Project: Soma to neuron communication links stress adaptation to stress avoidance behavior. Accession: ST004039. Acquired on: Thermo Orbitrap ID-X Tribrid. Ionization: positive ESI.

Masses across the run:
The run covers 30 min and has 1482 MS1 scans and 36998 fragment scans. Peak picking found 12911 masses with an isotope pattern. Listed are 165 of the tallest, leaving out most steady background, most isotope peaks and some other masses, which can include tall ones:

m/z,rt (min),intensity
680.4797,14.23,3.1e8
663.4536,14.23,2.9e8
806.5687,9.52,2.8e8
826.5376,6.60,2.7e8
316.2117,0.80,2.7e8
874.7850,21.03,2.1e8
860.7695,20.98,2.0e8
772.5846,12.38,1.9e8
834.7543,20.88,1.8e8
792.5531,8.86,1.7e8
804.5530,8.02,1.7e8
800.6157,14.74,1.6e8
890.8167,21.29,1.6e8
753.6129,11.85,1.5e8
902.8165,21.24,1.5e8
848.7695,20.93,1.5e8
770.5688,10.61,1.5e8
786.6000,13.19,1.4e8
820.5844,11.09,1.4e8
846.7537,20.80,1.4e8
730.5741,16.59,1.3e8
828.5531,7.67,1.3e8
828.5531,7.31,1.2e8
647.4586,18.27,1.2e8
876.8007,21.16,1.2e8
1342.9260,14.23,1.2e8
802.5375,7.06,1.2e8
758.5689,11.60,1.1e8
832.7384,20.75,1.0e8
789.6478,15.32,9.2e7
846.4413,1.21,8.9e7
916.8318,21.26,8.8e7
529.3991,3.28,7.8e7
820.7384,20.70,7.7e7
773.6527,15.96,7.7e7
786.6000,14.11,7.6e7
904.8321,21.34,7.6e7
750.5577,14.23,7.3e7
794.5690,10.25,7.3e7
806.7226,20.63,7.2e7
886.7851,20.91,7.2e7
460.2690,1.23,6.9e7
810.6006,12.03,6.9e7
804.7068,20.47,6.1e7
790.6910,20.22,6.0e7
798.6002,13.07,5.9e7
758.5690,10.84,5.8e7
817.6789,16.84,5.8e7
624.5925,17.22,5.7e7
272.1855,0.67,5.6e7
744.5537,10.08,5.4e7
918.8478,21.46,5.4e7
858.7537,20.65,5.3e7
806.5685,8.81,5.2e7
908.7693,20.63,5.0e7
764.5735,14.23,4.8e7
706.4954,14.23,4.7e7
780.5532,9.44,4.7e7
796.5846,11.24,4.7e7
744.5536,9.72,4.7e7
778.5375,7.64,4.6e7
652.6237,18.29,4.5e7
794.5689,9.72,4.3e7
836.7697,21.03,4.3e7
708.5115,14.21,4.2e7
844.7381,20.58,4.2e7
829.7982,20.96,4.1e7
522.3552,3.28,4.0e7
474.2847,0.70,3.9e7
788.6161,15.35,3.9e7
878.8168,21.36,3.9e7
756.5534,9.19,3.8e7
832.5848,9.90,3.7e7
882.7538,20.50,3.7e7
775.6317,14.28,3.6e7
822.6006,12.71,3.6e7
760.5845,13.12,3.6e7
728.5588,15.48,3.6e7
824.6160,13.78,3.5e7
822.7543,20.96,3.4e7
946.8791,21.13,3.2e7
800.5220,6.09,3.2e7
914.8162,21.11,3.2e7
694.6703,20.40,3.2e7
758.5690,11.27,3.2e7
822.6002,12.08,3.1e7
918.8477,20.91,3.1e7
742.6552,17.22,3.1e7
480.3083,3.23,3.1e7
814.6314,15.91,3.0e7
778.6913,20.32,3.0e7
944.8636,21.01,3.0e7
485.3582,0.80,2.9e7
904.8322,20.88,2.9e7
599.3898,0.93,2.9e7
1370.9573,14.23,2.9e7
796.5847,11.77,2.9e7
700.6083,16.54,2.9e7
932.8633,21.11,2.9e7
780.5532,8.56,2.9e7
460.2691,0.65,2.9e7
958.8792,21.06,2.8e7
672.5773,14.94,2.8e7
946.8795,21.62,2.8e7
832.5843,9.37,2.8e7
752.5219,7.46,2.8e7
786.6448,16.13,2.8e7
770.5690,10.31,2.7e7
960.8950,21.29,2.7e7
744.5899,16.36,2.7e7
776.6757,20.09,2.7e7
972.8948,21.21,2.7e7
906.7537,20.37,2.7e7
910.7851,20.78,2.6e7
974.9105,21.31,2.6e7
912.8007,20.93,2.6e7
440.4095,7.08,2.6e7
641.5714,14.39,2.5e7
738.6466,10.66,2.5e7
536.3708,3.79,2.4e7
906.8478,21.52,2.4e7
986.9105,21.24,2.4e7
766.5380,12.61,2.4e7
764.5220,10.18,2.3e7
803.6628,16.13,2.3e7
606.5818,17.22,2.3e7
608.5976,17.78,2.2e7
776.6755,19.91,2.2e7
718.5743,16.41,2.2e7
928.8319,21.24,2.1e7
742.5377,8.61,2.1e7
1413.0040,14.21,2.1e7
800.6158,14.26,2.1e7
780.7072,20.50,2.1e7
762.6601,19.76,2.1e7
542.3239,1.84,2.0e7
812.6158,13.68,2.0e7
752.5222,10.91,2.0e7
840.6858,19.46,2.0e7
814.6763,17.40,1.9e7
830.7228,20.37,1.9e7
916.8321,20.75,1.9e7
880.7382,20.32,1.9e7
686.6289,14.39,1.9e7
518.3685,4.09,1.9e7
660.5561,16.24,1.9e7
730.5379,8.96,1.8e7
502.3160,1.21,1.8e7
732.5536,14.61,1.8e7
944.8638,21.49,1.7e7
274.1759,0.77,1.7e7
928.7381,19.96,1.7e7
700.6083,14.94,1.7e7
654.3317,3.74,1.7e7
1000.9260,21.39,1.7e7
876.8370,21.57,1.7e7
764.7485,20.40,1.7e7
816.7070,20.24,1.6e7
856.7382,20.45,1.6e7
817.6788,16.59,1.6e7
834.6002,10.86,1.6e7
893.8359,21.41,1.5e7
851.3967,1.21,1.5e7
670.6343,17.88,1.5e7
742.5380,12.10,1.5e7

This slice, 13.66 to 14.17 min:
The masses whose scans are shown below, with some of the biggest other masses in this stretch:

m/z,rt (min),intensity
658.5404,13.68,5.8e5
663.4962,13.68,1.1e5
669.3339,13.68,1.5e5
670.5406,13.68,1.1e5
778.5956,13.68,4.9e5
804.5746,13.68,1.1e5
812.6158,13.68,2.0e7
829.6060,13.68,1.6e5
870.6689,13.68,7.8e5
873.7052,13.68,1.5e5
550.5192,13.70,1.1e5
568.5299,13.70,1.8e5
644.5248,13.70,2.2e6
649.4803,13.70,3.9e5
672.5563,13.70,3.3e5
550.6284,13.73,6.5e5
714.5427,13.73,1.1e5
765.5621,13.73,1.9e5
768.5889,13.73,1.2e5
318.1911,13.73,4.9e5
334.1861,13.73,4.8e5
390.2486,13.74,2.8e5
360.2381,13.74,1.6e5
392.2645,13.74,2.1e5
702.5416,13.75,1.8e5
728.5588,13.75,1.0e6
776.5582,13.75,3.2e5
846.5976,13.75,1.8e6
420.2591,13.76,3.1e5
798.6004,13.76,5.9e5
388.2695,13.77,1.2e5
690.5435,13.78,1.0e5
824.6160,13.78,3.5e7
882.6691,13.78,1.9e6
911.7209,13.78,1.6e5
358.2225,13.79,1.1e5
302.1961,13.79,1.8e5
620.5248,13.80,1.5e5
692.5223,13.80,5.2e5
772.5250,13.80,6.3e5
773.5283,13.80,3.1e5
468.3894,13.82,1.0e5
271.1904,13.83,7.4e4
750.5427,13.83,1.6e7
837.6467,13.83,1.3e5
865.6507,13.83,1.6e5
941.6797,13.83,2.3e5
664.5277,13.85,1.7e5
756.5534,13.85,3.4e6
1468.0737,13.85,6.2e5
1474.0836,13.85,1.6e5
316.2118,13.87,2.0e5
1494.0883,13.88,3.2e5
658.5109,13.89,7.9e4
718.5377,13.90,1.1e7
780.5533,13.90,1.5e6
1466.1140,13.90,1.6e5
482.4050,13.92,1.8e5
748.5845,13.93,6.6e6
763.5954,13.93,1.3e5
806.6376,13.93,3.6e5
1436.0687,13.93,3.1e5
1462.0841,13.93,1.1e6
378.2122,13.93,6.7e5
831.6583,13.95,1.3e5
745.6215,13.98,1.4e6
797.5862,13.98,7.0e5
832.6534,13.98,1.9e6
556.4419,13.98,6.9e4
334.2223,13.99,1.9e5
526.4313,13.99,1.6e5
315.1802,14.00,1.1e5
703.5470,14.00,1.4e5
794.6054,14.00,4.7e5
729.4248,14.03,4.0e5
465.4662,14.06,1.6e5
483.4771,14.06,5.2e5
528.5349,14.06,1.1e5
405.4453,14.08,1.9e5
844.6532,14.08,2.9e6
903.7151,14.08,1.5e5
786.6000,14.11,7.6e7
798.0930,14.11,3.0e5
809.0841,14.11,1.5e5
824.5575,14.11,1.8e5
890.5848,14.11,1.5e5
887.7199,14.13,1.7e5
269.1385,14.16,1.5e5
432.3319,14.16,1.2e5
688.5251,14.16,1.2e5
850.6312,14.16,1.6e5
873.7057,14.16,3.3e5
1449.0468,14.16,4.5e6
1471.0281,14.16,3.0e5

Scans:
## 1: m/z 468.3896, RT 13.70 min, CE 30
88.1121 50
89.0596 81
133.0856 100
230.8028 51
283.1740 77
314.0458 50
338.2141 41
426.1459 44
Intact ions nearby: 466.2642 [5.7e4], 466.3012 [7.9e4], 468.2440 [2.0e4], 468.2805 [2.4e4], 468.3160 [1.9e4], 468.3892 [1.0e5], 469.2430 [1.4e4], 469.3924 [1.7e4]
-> Ion formula probably C24H54NO7+. Estimated probability 0.62.
Peak formulas, by exact mass: 283.1740 C12H27O7+

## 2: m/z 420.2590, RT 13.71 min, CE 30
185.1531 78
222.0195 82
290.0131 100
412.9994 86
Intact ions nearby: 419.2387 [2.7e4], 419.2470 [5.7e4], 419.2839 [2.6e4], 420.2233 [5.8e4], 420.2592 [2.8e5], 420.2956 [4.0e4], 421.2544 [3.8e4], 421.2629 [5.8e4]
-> Ion formula probably C20H38NO8+. A better scan would help confirm this. Some main peaks are unassigned, so the spectrum may be mixed.

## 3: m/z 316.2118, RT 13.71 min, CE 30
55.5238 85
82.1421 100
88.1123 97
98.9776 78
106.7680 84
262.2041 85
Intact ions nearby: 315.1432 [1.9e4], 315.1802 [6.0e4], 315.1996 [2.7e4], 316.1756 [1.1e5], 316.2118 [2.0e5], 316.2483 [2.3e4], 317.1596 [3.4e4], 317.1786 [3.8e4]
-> Ion formula probably C16H30NO5+. A better scan would help confirm this. Some main peaks are unassigned, so the spectrum may be mixed.

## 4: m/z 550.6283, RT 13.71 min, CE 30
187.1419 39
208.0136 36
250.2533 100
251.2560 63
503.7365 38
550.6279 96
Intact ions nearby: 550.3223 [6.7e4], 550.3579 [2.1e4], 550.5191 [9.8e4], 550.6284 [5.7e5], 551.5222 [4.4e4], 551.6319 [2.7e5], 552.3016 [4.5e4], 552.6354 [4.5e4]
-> Ion formula probably C38H80N+.

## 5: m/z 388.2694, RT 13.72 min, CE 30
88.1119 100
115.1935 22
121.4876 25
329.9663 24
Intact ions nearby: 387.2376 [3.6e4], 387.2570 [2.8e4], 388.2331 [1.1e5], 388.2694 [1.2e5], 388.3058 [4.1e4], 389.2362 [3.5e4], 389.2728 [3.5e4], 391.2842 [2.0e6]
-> Ion formula probably C20H38NO6+. Another ion of the same compound would help confirm this. Estimated probability 0.77. The spectrum may be mixed.
Peak formulas, by exact mass: 88.1119 C5H14N+

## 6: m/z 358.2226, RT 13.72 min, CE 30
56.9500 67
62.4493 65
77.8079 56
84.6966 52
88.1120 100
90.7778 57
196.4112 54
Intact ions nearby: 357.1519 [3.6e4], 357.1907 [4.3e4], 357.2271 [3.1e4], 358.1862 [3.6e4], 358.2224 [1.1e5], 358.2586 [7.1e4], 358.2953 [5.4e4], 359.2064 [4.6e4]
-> Ion formula probably C18H32NO6+. Another ion of the same compound would help confirm this. Some main peaks are unassigned, so the spectrum may be mixed. The spectrum may be mixed.

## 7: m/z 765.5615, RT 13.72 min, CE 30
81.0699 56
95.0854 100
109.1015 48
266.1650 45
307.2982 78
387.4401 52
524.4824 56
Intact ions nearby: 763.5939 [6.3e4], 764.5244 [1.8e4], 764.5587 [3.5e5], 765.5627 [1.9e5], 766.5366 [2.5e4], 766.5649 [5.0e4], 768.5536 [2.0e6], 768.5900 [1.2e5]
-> Tentatively the lipid PC O-36:6 (C44H78NO7P, [M+H]+). The selected precursor is its M+1 isotope peak. Estimated probability 0.67.

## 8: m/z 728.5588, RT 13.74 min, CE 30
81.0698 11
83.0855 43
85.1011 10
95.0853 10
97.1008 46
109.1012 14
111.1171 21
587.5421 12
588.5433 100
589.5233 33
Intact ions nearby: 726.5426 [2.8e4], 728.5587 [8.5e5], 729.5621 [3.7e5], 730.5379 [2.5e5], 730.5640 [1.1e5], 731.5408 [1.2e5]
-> Composition C41H79NO7P+; not identified further. A better scan would help confirm this. Estimated probability 0.96.
Peak formulas, by exact mass: 81.0698 C6H9+; 83.0855 C6H11+; 85.1011 C6H13+; 95.0853 C7H11+; 97.1008 C7H13+; 109.1012 C8H13+; 111.1171 C8H15+

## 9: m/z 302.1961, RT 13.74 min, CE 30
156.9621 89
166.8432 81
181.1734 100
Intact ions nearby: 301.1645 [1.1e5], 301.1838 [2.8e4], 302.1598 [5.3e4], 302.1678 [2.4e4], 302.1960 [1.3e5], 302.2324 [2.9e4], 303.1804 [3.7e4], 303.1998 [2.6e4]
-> Ion formula probably C15H28NO5+. A better scan would help confirm this. Some main peaks are unassigned, so the spectrum may be mixed.

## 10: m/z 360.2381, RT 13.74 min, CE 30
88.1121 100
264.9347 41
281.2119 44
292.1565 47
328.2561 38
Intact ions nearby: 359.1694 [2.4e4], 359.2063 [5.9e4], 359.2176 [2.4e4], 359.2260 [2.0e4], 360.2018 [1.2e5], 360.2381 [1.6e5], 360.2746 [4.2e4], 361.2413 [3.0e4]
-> Ion formula probably C18H34NO6+. The spectrum may be mixed.

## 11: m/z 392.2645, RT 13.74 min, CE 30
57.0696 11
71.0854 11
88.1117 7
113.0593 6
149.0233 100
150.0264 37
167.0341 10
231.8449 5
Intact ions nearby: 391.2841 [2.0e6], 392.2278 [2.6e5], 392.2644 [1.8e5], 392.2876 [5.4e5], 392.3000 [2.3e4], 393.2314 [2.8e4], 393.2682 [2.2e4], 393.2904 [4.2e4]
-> By mass alone: 113.0593 C6H9O2+, 88.1117 C5H14N+, 71.0854 C5H11+, 57.0696 C4H9+. The spectrum may be mixed.

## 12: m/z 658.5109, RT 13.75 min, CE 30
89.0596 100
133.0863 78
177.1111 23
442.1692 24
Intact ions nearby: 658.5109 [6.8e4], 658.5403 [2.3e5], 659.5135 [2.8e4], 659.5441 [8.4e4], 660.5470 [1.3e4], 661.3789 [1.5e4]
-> C33H72NO11+; most likely C33H68O11 as [M+NH4]+. No structure assigned. Estimated probability 0.78. Likely class: Organooxygen compounds. A better scan would help confirm this. The spectrum may be mixed.
Structure candidates for C33H68O11 [M+NH4]+, most likely first: C13-Alcohol-10-ethoxylate, CCCCCCCCCCCCCOCCOCCOCCOCCOCCOCCOCCOCCOCCOCCO, p=0.18; not listed, p=0.82
Peak formulas, by exact mass: 89.0596 C4H9O2+; 133.0863 C6H13O3+; 177.1111 C8H17O4+

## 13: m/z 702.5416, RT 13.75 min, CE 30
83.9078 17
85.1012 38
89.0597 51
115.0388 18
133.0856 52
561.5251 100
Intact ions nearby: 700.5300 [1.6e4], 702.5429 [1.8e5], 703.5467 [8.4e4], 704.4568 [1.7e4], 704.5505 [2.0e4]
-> Ion formula probably C39H77NO7P+. Estimated probability 0.71. Likely class: Glycerophospholipids.
Peak formulas, by exact mass: 85.1012 C6H13+; 115.0388 C5H7O3+

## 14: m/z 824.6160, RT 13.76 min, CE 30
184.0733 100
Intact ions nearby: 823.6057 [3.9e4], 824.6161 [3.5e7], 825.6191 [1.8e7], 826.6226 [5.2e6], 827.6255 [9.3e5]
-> C47H87NO8P+; most likely C47H86NO8P as [M+H]+. No structure assigned. Estimated probability 1.00. Likely class: Glycerophospholipids.
Peak formulas, by exact mass: 184.0733 C5H15NO4P+

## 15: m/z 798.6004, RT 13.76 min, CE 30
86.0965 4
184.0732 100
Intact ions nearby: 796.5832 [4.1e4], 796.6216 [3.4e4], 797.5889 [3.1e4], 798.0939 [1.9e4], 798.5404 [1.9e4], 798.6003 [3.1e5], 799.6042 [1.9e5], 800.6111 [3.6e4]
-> Ion formula probably C45H85NO8P+. Estimated probability 0.89.
Peak formulas, by exact mass: 184.0732 C5H15NO4P+

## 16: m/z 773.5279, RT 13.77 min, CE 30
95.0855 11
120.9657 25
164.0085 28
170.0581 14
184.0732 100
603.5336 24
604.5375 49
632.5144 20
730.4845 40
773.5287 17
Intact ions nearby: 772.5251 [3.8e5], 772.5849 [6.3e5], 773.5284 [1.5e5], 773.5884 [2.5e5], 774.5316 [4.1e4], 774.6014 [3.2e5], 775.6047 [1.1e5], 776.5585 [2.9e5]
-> Ion formula probably C43H76NNaO7P+. Estimated probability 0.75. Likely class: Glycerophospholipids. The selected precursor is its M+1 isotope peak. The spectrum may be mixed.

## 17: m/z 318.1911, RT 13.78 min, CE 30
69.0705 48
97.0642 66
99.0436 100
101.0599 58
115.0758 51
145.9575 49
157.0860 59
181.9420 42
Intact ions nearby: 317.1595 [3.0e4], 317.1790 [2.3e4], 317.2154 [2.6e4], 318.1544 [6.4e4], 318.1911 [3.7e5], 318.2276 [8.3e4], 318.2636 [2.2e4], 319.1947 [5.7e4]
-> C15H28NO6+; most likely C15H24O6 as [M+NH4]+. No structure assigned. Estimated probability 0.87.
Peak formulas, by exact mass: 69.0705 C5H9+; 97.0642 C6H9O+; 99.0436 C5H7O2+; 101.0599 C5H9O2+; 115.0758 C6H11O2+; 157.0860 C8H13O3+

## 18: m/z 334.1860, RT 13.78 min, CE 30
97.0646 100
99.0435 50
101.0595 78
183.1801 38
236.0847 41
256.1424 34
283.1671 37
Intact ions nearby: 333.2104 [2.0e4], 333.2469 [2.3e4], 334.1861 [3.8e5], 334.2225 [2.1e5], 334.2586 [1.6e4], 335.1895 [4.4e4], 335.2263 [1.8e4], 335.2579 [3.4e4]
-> Ion formula probably C15H28NO7+. A better scan would help confirm this. Estimated probability 0.78.
Peak formulas, by exact mass: 97.0646 C6H9O+; 99.0435 C5H7O2+; 101.0595 C5H9O2+

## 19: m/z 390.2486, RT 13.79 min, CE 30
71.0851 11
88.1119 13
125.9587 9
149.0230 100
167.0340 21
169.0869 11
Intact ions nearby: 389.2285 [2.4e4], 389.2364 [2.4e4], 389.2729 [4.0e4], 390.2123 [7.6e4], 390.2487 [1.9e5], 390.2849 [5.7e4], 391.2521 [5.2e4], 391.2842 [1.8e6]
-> By mass alone: 88.1119 C5H14N+, 71.0851 C5H11+.

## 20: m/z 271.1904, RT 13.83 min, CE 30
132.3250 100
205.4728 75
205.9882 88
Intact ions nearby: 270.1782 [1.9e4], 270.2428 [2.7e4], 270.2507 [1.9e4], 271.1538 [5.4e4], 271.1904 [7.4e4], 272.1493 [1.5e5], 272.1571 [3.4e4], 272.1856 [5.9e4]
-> Ion formula probably C15H27O4+. Another ion of the same compound would help confirm this. Some main peaks are unassigned, so the spectrum may be mixed.

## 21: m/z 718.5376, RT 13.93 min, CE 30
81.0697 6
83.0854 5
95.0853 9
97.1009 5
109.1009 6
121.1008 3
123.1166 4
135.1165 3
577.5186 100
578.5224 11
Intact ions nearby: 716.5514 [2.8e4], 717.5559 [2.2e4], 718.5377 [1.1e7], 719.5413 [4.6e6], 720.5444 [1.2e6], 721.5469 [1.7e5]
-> [M+H]+ of PE 34:1, C39H76NO8P (rule-based lipid annotation). Sum composition; the individual chains are not resolved.
Peak formulas, by exact mass: 81.0697 C6H9+; 83.0854 C6H11+; 95.0853 C7H11+; 97.1009 C7H13+; 109.1009 C8H13+; 577.5186 C37H69O4+

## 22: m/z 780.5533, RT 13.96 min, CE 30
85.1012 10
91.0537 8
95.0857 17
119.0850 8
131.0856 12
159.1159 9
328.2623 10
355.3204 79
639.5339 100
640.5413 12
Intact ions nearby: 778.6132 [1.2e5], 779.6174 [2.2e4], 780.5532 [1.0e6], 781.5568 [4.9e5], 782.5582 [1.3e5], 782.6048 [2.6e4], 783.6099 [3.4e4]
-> Level 3: PE 39:5 | C44H78NO8P | [M+H]+. Sum composition; the individual chains are not resolved.
Peak formulas, by exact mass: 85.1012 C6H13+; 91.0537 C7H7+; 95.0857 C7H11+; 119.0850 C9H11+; 131.0856 C10H11+; 159.1159 C12H15+; 328.2623 C22H34NO+; 355.3204 C22H43O3+; 639.5339 C42H71O4+; 640.5413 C38H75NO4P+

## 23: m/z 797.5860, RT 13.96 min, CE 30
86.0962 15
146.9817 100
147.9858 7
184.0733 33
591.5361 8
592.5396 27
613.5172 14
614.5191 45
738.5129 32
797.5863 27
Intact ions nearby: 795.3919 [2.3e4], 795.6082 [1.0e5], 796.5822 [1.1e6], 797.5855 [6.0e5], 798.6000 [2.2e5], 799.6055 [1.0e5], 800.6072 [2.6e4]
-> Losses from the precursor: C3H9N to 738.5129. By mass alone: 86.0962 C5H12N+.

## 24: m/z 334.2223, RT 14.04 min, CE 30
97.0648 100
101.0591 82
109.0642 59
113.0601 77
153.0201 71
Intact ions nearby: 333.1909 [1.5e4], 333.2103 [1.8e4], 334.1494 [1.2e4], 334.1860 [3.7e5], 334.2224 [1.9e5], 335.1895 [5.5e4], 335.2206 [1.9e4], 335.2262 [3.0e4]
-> Composition C16H32NO6+; not identified further. Estimated probability 0.97.
Peak formulas, by exact mass: 97.0648 C6H9O+; 101.0591 C5H9O2+; 109.0642 C7H9O+; 113.0601 C6H9O2+

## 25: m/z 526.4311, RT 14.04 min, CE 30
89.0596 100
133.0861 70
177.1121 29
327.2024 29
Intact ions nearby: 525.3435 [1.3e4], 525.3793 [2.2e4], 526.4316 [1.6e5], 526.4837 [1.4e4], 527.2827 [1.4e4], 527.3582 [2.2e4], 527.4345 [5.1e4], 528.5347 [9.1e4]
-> C27H60NO8+; most likely C27H56O8 as [M+NH4]+. No structure assigned. Estimated probability 0.99. Likely class: Organooxygen compounds.
Structure candidates for C27H56O8 [M+NH4]+, most likely first: CCCCCCCCCCCCCOCCOCCOCCOCCOCCOCCOCCO, p=0.19; CCCCCCCCCCCC(C)OCCOCCOCCOCCOCCOCCOCCO (in silico), p=0.10; not listed, p=0.71

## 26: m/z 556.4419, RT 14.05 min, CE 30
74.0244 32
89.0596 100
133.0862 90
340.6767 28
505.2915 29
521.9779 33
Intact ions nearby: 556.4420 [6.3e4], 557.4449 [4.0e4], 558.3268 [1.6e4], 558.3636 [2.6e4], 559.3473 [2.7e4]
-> Composition C28H62NO9+; not identified further. Estimated probability 0.95.
Peak formulas, by exact mass: 89.0596 C4H9O2+; 133.0862 C6H13O3+

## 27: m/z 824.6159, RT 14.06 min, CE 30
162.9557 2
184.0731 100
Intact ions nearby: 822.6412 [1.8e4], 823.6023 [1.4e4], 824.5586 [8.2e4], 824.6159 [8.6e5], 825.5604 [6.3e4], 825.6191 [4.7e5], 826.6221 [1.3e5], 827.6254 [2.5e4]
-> Composition C47H87NO8P+; not identified further. Estimated probability 1.00. Likely class: Glycerophospholipids.
Peak formulas, by exact mass: 184.0731 C5H15NO4P+

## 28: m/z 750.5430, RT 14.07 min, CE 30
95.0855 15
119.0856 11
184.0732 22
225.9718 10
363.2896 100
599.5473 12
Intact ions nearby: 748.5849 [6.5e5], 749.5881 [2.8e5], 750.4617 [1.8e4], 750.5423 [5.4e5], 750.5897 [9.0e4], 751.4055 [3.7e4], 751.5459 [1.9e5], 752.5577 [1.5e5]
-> Composition C43H77NO7P+; not identified further. Estimated probability 0.96. Likely class: Glycerophospholipids.
Peak formulas, by exact mass: 95.0855 C7H11+; 119.0856 C9H11+; 184.0732 C5H15NO4P+; 363.2896 C23H39O3+

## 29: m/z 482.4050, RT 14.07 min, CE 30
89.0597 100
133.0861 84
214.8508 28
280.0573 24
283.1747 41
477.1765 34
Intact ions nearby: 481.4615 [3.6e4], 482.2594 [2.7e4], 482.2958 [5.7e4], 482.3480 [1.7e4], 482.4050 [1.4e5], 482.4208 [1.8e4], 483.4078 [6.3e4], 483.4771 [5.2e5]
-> C25H56NO7+; most likely C25H52O7 as [M+NH4]+. No structure assigned. Estimated probability 0.96. Likely class: Organooxygen compounds.
Peak formulas, by exact mass: 283.1747 C12H27O7+

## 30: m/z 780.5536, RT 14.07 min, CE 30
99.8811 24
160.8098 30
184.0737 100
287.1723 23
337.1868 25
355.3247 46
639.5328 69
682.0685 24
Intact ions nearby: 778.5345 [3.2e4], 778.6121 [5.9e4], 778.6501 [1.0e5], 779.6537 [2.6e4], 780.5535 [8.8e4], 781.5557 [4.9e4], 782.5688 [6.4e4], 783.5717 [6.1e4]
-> Composition C44H79NO8P+; not identified further. Estimated probability 0.99.
Peak formulas, by exact mass: 184.0737 C5H15NO4P+; 337.1868 C18H27NO5+•; 639.5328 C42H71O4+

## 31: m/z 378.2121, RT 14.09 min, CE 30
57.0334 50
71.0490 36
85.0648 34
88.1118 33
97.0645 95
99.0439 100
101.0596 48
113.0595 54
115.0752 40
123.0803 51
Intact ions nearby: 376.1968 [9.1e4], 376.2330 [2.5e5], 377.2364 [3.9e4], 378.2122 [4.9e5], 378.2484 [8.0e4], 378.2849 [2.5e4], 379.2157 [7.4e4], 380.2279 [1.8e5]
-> Ion formula probably C17H32NO8+. Estimated probability 0.89.
Peak formulas, by exact mass: 57.0334 C3H5O+; 71.0490 C4H7O+; 85.0648 C5H9O+; 97.0645 C6H9O+; 99.0439 C5H7O2+; 101.0596 C5H9O2+; 113.0595 C6H9O2+; 115.0752 C6H11O2+; 123.0803 C8H11O+

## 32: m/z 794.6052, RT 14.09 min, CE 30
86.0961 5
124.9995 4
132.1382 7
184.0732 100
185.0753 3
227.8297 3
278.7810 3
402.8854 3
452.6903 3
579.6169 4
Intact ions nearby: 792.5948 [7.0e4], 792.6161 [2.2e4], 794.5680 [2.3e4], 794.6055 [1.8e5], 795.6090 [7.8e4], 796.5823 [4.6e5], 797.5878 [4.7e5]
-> Lipid: PC O-38:5 (C46H84NO7P, [M+H]+). Only the total of carbons and double bonds is known.
Peak formulas, by exact mass: 86.0961 C5H12N+; 124.9995 C2H6O4P+; 132.1382 C7H18NO+; 184.0732 C5H15NO4P+

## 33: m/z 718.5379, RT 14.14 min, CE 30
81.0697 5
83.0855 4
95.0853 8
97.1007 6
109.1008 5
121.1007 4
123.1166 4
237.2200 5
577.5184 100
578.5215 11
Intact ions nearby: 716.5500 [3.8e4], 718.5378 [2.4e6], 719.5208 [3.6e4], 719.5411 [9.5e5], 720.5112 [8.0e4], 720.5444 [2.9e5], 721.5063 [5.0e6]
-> PE 34:1, C39H76NO8P, [M+H]+; phosphatidylethanolamine by its class-specific fragments. Sum composition; the individual chains are not resolved.
Peak formulas, by exact mass: 81.0697 C6H9+; 95.0853 C7H11+; 97.1007 C7H13+; 109.1008 C8H13+; 121.1007 C9H13+; 237.2200 C16H29O+; 577.5184 C37H69O4+

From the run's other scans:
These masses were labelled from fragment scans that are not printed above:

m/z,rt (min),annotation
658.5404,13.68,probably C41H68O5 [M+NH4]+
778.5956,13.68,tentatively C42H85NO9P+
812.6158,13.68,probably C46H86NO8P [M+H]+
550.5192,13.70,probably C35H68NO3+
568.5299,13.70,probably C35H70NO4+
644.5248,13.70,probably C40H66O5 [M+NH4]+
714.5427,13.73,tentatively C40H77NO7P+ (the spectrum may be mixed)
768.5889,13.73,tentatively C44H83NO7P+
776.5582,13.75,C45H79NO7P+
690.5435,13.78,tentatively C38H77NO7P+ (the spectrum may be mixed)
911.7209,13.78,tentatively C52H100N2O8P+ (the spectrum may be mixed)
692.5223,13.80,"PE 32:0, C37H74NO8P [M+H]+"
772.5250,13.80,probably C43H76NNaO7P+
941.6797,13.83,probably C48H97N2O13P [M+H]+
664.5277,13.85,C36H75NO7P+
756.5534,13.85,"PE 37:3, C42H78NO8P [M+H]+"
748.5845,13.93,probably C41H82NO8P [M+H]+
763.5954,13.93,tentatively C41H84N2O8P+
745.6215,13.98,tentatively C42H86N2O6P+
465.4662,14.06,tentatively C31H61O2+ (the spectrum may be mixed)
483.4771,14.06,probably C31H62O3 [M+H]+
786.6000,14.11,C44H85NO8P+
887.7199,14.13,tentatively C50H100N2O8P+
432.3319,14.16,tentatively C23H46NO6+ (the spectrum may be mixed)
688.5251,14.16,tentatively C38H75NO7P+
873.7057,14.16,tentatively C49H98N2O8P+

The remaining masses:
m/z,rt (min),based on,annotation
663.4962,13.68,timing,probably [M+Na]+ of the molecule that gives 658.5404 (C41H68O5)
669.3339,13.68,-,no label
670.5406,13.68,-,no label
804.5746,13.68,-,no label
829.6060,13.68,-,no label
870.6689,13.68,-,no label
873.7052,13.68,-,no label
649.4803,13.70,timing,probably [M+Na]+ of the molecule that gives 644.5248 (C40H66O5)
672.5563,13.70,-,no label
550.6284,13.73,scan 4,tentatively C38H80N+
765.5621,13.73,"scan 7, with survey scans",probably an isotope peak of 764.5587
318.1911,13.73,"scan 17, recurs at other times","probably C15H24O6 [M+NH4]+ (perhaps background, or a peak's tail)"
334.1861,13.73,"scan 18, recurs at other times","tentatively C15H28NO7+ (perhaps background, or a peak's tail)"
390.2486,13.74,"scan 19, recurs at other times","no label (perhaps background, or a peak's tail)"
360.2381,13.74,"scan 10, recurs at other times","tentatively C18H34NO6+ (the spectrum may be mixed) (perhaps background, or a peak's tail)"
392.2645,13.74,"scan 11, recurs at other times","no label (perhaps background, or a peak's tail)"
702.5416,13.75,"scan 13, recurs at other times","tentatively C39H77NO7P+ (perhaps background, or a peak's tail)"
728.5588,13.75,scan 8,probably C41H79NO7P+
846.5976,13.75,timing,probably [M+Na]+ of the molecule that gives 824.6160 (C47H86NO8P)
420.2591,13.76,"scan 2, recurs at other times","tentatively C20H38NO8+ (the spectrum may be mixed) (perhaps background, or a peak's tail)"
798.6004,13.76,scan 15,tentatively C45H85NO8P+
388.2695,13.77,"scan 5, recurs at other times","tentatively C20H38NO6+ (the spectrum may be mixed) (perhaps background, or a peak's tail)"
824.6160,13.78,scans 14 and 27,probably C47H86NO8P [M+H]+
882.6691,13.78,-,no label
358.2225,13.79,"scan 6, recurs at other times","tentatively C18H32NO6+ (the spectrum may be mixed) (perhaps background, or a peak's tail)"
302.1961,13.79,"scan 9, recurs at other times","tentatively C15H28NO5+ (the spectrum may be mixed) (perhaps background, or a peak's tail)"
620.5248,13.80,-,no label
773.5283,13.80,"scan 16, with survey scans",probably an isotope peak of 772.5250
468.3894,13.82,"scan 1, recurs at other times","tentatively C24H54NO7+ (perhaps background, or a peak's tail)"
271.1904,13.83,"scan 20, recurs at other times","tentatively C15H27O4+ (the spectrum may be mixed) (perhaps background, or a peak's tail)"
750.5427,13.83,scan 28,C43H77NO7P+
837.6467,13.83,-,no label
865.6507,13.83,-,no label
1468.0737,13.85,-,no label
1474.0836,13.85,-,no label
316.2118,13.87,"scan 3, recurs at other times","tentatively C16H30NO5+ (the spectrum may be mixed) (perhaps background, or a peak's tail)"
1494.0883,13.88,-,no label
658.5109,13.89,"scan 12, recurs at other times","probably C33H68O11 [M+NH4]+ (the spectrum may be mixed) (perhaps background, or a peak's tail)"
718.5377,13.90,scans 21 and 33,"PE 34:1, C39H76NO8P [M+H]+"
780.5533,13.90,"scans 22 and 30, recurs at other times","PE 39:5, C44H78NO8P [M+H]+ (perhaps background, or a peak's tail)"
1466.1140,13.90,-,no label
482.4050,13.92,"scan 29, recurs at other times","probably C25H52O7 [M+NH4]+ (perhaps background, or a peak's tail)"
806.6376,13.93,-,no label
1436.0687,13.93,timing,probably [2M+H]+ of the molecule that gives 718.5377 (PE 34:1)
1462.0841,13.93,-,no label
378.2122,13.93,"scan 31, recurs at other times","tentatively C17H32NO8+ (perhaps background, or a peak's tail)"
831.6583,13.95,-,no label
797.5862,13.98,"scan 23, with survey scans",probably an isotope peak of 796.5822
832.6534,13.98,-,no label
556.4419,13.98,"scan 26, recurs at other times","C28H62NO9+ (perhaps background, or a peak's tail)"
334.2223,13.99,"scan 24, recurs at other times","C16H32NO6+ (perhaps background, or a peak's tail)"
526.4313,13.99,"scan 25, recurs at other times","probably C27H56O8 [M+NH4]+ (perhaps background, or a peak's tail)"
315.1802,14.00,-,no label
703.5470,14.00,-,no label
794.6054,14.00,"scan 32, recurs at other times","PC O-38:5, C46H84NO7P [M+H]+ (perhaps background, or a peak's tail)"
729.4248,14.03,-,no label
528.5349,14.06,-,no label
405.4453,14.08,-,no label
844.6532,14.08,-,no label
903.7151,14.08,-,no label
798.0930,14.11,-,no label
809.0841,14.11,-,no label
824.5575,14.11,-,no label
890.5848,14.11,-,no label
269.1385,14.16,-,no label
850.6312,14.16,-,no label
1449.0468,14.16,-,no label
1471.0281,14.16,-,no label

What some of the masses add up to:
- At 13.68 min, 2 masses probably come from one molecule, C41H68O5: 658.5404 [M+NH4]+ and 663.4962 [M+Na]+.
- At 13.70 min, 2 masses probably come from one molecule, C40H66O5: 644.5248 [M+NH4]+ and 649.4803 [M+Na]+.
- At 13.78 min, 2 masses probably come from one molecule, C47H86NO8P: 824.6160 [M+H]+ and 846.5976 [M+Na]+.
- At 13.90 min, 2 masses probably come from one molecule, PE 34:1 (C39H76NO8P): 718.5377 [M+H]+ and 1436.0687 [2M+H]+.